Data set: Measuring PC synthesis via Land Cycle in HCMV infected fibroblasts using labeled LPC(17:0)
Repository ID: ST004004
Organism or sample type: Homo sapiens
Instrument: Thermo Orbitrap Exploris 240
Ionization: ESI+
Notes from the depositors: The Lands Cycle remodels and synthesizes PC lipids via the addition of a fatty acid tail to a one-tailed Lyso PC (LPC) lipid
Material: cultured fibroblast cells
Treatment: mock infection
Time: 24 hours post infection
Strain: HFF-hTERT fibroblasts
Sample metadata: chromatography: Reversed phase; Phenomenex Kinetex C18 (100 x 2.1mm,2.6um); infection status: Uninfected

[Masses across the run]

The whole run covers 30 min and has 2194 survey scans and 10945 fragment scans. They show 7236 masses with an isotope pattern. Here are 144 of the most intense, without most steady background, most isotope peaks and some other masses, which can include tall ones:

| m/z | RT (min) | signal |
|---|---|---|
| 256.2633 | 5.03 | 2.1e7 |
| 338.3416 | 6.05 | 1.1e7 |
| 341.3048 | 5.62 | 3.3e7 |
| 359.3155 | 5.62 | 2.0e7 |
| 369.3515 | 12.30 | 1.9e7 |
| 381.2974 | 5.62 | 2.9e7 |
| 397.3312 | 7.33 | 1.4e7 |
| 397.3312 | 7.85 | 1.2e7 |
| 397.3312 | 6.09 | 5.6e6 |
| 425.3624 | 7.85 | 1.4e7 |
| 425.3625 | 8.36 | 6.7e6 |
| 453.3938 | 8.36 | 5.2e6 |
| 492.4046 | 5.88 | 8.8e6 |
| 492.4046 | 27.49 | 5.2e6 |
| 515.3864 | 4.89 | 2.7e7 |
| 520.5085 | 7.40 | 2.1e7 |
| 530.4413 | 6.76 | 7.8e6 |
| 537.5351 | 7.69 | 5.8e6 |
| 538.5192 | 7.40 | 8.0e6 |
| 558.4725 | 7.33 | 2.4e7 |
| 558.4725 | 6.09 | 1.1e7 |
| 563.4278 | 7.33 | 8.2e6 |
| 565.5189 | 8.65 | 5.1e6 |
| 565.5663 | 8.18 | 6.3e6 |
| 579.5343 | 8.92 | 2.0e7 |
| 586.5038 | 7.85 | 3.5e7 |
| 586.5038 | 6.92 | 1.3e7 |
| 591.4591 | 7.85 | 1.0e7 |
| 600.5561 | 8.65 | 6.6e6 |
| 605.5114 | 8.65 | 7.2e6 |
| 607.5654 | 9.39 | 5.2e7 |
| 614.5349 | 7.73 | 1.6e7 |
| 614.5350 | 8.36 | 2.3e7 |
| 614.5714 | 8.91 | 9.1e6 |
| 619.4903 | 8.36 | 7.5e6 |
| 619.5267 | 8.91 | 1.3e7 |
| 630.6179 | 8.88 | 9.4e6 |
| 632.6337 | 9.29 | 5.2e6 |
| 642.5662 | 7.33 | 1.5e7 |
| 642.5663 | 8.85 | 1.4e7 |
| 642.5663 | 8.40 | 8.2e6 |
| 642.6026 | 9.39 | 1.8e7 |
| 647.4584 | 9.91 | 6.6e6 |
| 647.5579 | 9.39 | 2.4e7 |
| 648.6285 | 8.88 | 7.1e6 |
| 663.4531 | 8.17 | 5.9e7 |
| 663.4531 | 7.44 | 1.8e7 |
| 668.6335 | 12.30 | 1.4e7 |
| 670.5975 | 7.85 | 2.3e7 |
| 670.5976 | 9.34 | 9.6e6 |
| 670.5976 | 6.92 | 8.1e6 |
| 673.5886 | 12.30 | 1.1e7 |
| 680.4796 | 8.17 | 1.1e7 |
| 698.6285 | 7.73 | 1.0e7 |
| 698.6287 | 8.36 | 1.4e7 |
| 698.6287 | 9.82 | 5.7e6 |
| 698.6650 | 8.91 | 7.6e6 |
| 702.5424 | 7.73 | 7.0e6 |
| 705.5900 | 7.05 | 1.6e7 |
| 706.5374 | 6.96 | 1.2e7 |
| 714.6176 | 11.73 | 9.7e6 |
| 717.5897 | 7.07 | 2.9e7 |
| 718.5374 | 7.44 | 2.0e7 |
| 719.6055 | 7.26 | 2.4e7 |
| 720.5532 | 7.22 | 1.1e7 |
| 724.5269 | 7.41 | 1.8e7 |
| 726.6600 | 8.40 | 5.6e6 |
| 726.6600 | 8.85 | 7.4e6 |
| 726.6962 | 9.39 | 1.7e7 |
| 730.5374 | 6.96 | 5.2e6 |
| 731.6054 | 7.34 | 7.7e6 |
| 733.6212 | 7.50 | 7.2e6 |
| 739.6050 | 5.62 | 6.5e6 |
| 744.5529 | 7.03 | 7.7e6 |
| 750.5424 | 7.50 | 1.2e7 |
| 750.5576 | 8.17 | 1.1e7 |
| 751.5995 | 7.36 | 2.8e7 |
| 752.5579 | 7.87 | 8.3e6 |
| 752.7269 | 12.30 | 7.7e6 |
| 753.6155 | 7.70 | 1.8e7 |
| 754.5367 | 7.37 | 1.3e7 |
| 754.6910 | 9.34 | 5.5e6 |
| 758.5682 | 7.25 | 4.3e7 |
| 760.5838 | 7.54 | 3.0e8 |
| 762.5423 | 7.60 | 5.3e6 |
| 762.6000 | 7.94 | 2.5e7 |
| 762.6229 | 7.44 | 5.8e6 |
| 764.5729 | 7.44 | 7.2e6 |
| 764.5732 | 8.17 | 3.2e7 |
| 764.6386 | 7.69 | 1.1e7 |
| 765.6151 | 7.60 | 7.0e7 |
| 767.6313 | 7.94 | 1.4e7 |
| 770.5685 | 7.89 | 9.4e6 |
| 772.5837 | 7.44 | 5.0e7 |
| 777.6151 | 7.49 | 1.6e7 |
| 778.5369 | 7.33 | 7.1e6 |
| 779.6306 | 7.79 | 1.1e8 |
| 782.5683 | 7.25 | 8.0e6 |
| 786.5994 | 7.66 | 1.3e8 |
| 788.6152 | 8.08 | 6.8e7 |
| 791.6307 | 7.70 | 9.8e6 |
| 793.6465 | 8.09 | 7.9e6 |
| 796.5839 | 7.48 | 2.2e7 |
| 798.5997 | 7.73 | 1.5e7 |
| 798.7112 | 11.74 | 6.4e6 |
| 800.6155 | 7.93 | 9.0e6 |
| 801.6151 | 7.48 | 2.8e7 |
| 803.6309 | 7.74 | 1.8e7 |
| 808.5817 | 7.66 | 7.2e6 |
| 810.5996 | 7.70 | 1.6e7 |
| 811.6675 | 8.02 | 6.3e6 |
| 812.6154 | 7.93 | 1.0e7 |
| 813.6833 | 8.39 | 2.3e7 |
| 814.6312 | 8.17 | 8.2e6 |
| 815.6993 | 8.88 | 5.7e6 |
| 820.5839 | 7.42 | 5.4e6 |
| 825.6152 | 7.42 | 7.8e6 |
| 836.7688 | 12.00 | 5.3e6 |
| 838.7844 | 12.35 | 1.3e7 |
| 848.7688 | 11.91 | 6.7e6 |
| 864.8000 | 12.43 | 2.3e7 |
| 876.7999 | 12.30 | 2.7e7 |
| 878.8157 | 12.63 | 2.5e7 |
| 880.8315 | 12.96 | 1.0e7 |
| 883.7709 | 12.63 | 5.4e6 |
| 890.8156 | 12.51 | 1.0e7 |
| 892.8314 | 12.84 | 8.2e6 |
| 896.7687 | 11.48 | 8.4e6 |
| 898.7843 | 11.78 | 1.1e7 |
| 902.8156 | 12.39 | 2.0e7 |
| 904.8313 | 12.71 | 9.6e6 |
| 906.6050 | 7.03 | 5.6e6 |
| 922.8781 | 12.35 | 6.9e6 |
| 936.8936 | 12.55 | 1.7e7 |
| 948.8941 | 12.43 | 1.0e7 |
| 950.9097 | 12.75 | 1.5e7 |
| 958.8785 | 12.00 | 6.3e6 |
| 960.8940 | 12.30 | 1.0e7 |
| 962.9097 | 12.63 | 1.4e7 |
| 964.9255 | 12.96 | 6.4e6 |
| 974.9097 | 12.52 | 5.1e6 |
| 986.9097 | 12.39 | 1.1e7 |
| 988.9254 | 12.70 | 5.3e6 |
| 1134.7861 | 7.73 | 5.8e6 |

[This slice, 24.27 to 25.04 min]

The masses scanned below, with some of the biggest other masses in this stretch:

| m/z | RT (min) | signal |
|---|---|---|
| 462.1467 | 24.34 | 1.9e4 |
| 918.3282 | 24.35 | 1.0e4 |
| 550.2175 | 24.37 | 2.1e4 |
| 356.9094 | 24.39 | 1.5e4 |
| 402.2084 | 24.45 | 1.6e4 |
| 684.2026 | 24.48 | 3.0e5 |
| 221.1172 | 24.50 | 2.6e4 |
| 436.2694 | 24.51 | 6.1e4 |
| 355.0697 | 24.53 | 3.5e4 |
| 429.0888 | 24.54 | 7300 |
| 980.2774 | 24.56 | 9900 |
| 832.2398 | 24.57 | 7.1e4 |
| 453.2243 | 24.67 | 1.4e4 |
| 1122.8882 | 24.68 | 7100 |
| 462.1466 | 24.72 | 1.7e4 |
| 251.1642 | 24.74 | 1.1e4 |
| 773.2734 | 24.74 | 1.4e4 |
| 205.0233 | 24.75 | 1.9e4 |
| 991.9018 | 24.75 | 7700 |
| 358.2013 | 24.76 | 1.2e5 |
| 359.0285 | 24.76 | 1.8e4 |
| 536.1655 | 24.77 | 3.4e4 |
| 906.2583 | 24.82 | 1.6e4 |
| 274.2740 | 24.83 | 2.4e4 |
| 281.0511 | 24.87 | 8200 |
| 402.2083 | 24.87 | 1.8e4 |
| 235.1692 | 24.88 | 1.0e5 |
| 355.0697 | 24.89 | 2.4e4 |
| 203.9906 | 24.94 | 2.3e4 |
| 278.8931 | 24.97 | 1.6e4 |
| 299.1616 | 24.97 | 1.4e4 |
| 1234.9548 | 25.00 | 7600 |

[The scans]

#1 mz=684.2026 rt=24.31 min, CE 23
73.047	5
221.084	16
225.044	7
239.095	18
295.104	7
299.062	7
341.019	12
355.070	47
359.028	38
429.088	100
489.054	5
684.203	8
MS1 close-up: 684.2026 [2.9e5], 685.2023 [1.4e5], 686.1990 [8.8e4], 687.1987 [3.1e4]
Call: Reads as siloxane background ion. Estimated probability 0.95.

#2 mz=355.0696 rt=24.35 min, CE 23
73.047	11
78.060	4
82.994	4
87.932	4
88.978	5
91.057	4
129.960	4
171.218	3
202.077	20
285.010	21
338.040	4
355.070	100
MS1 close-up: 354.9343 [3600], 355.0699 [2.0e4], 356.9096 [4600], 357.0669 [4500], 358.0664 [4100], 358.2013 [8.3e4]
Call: Reads as siloxane background ion. Estimated probability 0.95.

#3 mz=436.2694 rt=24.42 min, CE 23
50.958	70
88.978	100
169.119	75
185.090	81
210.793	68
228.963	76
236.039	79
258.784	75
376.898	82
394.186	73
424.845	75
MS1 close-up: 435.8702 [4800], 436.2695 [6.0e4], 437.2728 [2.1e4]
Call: Best ion formula, uncertain: C24H38NO6+. Another ion of the same compound would help confirm this. Some main peaks are unassigned, so the spectrum may be mixed.

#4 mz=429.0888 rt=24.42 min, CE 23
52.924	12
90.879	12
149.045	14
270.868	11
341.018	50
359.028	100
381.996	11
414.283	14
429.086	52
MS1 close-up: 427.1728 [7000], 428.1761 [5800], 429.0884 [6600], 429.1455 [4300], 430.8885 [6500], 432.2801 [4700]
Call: Reads as siloxane background ion. Estimated probability 0.95.

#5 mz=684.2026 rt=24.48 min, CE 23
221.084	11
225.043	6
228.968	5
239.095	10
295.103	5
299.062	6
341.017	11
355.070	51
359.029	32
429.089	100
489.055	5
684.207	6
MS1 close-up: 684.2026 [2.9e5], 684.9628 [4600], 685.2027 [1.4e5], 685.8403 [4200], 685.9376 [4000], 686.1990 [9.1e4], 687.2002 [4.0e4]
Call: Reads as siloxane background ion. Estimated probability 0.95.

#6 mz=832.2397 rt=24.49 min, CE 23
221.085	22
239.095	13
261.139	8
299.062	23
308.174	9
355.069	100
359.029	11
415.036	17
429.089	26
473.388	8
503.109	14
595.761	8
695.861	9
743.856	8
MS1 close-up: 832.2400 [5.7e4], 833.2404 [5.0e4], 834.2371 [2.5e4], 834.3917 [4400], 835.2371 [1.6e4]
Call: Reads as siloxane background ion. Estimated probability 0.95.

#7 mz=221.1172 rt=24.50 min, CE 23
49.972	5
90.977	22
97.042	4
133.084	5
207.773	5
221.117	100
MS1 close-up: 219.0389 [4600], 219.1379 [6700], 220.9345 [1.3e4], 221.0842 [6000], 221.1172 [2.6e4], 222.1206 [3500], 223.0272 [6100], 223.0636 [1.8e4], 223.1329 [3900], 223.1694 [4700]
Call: Best ion formula, uncertain: C13H17O3+. May be an in-source fragment.

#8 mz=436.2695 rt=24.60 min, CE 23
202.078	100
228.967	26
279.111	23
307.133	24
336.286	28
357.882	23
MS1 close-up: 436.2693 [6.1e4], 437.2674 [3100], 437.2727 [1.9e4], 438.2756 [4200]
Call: Best ion formula, uncertain: C24H38NO6+. This scan alone may not settle the call.

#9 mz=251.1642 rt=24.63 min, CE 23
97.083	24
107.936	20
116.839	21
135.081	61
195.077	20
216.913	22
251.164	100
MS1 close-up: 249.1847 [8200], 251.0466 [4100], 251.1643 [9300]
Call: Best ion formula, uncertain: C15H23O3+.

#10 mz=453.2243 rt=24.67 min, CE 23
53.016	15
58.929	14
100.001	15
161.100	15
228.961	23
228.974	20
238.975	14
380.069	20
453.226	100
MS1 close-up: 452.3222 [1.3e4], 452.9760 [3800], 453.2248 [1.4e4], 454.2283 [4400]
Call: Best ion formula, uncertain: C25H34NaO6+.

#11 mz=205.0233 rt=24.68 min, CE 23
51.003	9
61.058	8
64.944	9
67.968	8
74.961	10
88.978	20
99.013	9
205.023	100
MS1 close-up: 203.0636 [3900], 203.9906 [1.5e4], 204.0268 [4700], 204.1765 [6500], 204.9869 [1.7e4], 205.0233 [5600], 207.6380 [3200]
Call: Reads as inorganic or metal-containing ion. Estimated probability 0.65. The spectrum may be mixed.

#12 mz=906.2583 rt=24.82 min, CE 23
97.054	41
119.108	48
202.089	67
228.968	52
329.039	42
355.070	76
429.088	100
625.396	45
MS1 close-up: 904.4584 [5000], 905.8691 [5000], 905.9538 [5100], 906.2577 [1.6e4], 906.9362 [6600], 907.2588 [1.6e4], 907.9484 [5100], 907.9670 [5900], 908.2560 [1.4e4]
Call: Reads as siloxane background ion. This scan alone may not settle the call. Estimated probability 0.93. The spectrum may be mixed.

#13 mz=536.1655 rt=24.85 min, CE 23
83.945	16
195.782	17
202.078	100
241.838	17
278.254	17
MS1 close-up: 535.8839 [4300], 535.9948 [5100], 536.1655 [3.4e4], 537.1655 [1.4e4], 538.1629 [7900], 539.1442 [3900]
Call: Reads as siloxane background ion. This scan alone may not settle the call. Estimated probability 0.93.

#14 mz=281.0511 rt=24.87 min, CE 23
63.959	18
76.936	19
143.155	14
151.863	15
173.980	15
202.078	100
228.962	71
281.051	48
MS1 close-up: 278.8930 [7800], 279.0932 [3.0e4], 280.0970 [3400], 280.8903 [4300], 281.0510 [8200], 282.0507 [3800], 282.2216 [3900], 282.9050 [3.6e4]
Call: Reads as inorganic or metal-containing ion. Estimated probability 0.65.

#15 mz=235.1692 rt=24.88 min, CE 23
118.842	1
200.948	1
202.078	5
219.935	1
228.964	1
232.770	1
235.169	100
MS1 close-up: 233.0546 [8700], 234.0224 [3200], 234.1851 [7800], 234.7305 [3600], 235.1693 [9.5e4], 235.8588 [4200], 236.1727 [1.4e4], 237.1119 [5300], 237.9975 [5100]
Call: Best ion formula, uncertain: C15H23O2+. This scan alone may not settle the call.

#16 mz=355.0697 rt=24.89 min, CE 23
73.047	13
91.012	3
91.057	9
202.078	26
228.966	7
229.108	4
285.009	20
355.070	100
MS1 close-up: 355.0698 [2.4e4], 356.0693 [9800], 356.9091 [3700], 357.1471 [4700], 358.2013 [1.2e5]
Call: Reads as siloxane background ion. Estimated probability 0.95.

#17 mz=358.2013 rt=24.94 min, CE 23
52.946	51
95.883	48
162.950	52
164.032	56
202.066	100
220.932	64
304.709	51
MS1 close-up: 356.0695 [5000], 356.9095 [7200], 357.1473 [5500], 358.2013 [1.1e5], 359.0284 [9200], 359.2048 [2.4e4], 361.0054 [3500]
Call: Best ion formula, uncertain: C21H28NO4+. This scan alone may not settle the call. Some main peaks are unassigned, so the spectrum may be mixed.

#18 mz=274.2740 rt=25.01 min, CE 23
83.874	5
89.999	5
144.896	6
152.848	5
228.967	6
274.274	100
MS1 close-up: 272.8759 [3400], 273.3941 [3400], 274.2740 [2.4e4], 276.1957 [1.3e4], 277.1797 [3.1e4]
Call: Best ion formula, uncertain: C16H36NO2+.

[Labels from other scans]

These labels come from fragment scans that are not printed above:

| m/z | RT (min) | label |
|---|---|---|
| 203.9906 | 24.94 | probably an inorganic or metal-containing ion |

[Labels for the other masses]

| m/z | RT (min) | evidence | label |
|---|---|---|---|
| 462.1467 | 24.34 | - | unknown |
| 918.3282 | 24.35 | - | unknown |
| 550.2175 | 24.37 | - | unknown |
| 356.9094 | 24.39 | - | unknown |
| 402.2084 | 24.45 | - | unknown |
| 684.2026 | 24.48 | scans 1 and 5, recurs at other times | probably a siloxane background ion (perhaps background, or a peak's tail) |
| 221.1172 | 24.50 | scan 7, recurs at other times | tentatively C13H17O3+ (perhaps background, or a peak's tail) |
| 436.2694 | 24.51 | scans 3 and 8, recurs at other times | tentatively C24H38NO6+ (the spectrum may be mixed) (perhaps background, or a peak's tail) |
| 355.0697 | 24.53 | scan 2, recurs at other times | probably a siloxane background ion (perhaps background, or a peak's tail) |
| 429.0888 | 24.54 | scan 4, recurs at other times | probably a siloxane background ion (perhaps background, or a peak's tail) |
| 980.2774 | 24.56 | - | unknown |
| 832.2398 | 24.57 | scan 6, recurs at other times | probably a siloxane background ion (perhaps background, or a peak's tail) |
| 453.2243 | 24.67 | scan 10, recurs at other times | tentatively C25H34NaO6+ (perhaps background, or a peak's tail) |
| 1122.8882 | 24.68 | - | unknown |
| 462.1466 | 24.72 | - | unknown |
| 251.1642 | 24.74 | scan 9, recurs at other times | tentatively C15H23O3+ (perhaps background, or a peak's tail) |
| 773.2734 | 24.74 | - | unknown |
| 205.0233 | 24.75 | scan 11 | probably an inorganic or metal-containing ion |
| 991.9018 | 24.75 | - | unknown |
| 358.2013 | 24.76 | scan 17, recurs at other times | tentatively C21H28NO4+ (the spectrum may be mixed) (perhaps background, or a peak's tail) |
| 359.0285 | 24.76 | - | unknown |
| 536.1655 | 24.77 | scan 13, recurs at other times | probably a siloxane background ion (perhaps background, or a peak's tail) |
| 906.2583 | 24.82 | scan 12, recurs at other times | probably a siloxane background ion (perhaps background, or a peak's tail) |
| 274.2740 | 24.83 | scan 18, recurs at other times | tentatively C16H36NO2+ (perhaps background, or a peak's tail) |
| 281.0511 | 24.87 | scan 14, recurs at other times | probably an inorganic or metal-containing ion (perhaps background, or a peak's tail) |
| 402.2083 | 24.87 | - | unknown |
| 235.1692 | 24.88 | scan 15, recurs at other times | tentatively C15H23O2+ (perhaps background, or a peak's tail) |
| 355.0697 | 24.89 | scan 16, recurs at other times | probably a siloxane background ion (perhaps background, or a peak's tail) |
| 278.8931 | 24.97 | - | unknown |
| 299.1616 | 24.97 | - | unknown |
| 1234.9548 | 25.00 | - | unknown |